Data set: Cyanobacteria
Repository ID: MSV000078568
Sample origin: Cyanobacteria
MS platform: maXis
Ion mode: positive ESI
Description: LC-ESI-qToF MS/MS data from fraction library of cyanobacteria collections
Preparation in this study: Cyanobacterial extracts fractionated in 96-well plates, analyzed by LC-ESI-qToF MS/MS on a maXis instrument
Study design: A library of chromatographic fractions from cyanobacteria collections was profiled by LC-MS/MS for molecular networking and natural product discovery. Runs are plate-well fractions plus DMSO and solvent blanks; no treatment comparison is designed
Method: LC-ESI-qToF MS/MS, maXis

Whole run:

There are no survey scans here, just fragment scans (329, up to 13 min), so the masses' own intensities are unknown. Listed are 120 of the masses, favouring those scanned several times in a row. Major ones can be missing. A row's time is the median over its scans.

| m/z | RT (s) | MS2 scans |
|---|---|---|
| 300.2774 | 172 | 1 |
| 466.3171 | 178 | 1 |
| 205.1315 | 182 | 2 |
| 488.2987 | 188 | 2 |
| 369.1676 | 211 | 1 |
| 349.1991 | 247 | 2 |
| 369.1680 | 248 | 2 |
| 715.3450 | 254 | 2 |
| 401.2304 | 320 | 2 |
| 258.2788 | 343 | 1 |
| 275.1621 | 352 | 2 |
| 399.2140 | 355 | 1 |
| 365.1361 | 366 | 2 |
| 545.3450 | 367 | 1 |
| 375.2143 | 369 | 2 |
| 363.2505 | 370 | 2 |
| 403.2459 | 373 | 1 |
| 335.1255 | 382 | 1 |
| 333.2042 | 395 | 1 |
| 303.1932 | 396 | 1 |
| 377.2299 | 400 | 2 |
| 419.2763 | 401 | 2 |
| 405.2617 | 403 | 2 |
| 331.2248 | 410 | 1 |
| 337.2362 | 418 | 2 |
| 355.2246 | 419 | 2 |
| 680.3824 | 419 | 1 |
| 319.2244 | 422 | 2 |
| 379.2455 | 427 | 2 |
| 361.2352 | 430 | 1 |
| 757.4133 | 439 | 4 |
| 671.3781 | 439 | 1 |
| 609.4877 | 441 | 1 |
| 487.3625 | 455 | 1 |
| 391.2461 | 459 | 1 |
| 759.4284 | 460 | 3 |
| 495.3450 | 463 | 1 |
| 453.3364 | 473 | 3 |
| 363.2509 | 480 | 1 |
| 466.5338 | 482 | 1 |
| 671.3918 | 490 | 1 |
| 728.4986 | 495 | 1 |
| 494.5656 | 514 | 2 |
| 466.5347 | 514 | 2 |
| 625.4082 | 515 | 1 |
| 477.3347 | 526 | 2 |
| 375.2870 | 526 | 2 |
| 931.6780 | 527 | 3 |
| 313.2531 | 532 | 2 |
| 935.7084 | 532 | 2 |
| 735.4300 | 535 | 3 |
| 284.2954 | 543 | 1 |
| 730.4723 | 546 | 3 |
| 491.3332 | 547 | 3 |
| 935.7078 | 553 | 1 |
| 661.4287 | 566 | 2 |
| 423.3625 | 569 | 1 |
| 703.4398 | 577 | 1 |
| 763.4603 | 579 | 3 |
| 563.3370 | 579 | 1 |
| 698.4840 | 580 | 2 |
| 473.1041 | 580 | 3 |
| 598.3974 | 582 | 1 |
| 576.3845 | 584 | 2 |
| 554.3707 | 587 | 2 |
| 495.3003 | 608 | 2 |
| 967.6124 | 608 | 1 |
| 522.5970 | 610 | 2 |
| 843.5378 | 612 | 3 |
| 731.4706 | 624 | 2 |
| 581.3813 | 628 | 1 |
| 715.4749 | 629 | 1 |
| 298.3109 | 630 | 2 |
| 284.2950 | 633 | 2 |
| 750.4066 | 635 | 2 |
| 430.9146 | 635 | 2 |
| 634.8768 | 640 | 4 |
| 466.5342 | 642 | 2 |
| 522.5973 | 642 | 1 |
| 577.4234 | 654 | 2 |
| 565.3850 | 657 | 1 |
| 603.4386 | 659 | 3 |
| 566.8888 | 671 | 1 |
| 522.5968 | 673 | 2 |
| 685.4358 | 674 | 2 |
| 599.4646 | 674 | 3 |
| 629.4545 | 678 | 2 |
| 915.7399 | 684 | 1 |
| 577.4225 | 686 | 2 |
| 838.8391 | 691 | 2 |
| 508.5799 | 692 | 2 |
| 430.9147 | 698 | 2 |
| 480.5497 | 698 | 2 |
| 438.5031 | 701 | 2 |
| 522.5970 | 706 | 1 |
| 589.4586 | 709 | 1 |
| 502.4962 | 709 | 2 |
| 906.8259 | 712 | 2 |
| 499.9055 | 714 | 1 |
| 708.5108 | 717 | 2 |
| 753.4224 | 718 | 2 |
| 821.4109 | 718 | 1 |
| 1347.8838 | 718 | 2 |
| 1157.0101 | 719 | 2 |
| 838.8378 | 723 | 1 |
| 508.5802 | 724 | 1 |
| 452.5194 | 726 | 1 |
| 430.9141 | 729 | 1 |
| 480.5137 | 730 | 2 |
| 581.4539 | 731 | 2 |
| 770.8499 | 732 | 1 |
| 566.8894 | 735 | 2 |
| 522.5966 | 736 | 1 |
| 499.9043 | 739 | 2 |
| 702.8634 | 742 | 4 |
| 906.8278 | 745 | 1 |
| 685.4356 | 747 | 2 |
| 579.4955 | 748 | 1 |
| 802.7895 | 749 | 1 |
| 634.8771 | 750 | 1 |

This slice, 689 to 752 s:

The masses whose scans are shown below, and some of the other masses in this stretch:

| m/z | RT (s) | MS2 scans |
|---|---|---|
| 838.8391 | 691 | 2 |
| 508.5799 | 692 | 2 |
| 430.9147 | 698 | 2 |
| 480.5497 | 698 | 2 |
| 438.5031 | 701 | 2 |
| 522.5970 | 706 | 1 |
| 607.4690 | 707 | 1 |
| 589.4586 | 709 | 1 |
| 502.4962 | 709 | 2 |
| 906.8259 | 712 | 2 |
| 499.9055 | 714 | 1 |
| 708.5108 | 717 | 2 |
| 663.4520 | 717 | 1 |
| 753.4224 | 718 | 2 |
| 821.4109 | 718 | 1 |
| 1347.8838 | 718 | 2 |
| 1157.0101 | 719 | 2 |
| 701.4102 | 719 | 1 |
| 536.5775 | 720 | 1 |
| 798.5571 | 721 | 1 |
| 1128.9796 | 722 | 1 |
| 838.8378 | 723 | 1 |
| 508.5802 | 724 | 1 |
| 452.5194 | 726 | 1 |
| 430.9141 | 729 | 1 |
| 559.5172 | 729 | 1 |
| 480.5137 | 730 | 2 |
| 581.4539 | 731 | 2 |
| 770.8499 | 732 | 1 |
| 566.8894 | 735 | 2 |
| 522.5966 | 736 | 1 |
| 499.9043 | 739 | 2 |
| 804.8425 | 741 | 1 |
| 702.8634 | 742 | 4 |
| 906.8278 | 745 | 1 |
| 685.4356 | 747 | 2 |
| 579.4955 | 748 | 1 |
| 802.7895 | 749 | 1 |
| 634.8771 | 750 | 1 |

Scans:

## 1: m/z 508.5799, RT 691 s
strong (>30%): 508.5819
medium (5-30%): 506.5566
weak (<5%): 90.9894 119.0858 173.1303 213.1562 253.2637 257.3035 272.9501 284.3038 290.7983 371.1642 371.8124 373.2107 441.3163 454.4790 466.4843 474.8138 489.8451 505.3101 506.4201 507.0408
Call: Tentative composition C35H74N+. A better scan would help confirm this.

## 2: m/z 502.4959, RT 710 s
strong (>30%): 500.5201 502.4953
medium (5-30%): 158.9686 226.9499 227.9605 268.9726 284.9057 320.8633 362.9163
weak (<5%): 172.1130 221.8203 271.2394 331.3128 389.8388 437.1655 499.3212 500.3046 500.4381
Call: Tentative composition C32H65NNaO+. Another ion of the same compound would help confirm this.

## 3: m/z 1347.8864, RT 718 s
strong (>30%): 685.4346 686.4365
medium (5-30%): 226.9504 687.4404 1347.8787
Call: Ion formula C84H126NaO8P2+; adduct and structure open. Another ion of the same compound would help confirm this. Some main peaks are unassigned, so the spectrum may be mixed.

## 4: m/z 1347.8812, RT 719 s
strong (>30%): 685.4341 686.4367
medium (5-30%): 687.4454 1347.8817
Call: Ion formula C84H126NaO8P2+; adduct and structure open. Another ion of the same compound would help confirm this. Some main peaks are unassigned, so the spectrum may be mixed.

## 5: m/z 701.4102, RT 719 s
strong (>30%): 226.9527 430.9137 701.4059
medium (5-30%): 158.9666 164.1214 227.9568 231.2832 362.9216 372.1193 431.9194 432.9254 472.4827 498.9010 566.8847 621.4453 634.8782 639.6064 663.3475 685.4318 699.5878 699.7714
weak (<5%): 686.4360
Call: Tentative composition C42H63KO4P+. Another ion of the same compound would help confirm this. Some main peaks are unassigned, so the spectrum may be mixed.

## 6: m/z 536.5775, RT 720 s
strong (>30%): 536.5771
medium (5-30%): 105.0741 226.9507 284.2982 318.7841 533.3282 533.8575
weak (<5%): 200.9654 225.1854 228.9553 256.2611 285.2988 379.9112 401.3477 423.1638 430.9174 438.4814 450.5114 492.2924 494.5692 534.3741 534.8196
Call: Tentative composition C36H74NO+. A better scan would help confirm this.

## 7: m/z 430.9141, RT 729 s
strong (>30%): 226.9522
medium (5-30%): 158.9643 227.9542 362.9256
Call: Likely salt cluster ion. (p = 0.80)

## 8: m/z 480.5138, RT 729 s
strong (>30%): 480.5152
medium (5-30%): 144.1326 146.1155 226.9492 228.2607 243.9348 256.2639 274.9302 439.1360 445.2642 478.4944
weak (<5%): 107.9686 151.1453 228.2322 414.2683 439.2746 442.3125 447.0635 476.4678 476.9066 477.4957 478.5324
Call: Tentative composition C32H66NO+. A better scan would help confirm this.

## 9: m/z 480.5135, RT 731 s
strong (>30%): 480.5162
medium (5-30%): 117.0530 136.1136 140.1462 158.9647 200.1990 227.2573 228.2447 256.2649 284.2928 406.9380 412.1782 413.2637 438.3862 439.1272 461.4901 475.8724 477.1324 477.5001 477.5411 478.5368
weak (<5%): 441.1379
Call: Tentative composition C32H66NO+. A better scan would help confirm this.

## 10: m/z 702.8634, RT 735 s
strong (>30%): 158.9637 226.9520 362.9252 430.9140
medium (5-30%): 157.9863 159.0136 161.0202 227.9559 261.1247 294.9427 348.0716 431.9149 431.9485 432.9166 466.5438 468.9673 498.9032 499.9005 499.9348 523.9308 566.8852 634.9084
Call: Likely salt cluster ion. (p = 0.91)

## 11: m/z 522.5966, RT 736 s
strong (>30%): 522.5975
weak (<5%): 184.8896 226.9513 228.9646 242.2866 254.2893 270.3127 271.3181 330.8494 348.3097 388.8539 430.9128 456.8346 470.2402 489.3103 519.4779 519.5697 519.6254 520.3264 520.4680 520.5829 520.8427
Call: Tentative composition C36H76N+.

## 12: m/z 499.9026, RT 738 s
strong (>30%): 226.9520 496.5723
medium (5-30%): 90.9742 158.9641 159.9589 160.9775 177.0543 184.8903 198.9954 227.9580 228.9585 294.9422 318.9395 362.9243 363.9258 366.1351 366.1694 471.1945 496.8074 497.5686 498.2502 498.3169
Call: Likely inorganic or metal-containing ion. (p = 0.80)

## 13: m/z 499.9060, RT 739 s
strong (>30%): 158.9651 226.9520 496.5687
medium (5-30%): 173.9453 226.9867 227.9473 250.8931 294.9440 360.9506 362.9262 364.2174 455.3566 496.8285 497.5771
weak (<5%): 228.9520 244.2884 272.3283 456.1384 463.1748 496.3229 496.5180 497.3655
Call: Likely inorganic or metal-containing ion. (p = 0.80)

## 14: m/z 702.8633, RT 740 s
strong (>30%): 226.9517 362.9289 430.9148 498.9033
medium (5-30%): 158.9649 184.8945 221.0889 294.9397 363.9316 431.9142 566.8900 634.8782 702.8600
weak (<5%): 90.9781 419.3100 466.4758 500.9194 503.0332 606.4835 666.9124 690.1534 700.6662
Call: Likely salt cluster ion. (p = 0.91)

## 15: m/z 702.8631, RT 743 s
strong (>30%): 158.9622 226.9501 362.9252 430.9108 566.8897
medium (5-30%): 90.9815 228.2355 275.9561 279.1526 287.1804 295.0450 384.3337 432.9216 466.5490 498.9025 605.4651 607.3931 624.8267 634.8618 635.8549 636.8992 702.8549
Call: Likely salt cluster ion. (p = 0.91)

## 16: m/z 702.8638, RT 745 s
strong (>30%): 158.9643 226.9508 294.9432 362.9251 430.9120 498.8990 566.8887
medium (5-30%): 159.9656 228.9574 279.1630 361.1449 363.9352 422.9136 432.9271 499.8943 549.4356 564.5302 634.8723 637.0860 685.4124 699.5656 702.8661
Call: Likely salt cluster ion. (p = 0.91)

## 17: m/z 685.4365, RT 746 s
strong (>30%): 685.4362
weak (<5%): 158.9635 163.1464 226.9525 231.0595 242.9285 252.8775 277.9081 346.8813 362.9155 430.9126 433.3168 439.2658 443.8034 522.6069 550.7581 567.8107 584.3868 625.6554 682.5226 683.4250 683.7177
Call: Ion formula C42H63NaO4P+; adduct and structure open. Another ion of the same compound would help confirm this.

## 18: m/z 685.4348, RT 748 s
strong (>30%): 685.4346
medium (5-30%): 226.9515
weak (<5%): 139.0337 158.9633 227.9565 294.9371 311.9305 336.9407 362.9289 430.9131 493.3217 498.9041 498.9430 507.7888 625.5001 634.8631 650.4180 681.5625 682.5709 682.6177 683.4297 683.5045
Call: Ion formula C42H63NaO4P+; adduct and structure open. Another ion of the same compound would help confirm this.

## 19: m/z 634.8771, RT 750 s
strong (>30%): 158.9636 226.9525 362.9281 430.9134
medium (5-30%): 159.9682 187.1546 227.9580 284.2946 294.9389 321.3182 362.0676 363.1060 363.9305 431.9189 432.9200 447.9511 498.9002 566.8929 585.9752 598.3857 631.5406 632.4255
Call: Likely salt cluster ion. (p = 0.80)

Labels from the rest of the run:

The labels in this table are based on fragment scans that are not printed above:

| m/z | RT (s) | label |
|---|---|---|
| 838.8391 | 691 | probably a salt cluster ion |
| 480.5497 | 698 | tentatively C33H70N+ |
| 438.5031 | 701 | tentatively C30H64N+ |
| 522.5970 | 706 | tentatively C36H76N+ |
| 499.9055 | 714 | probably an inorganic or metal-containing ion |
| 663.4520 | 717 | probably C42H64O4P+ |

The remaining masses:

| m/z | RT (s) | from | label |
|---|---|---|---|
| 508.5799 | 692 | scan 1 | tentatively C35H74N+ |
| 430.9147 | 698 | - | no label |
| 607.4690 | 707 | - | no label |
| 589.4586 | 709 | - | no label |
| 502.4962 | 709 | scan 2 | tentatively C32H65NNaO+ |
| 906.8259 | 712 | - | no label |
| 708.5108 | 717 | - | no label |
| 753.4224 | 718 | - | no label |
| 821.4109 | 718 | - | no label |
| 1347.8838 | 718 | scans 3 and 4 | probably C84H126NaO8P2+ (the spectrum may be mixed) |
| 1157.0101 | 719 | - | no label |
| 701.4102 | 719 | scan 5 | tentatively C42H63KO4P+ (the spectrum may be mixed) |
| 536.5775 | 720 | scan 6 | tentatively C36H74NO+ |
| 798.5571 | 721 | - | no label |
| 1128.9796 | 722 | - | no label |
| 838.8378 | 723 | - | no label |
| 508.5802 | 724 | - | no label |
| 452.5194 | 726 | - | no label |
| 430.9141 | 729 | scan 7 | probably a salt cluster ion |
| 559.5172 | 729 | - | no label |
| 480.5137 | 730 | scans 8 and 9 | tentatively C32H66NO+ |
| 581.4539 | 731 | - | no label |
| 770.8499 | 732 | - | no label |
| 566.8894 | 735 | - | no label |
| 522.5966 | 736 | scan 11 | tentatively C36H76N+ |
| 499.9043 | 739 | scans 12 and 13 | probably an inorganic or metal-containing ion |
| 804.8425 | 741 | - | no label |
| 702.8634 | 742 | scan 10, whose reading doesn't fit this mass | no label |
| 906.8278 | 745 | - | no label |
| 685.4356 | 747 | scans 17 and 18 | probably C42H63NaO4P+ |
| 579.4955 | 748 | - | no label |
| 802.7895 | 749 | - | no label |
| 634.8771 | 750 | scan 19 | probably a salt cluster ion |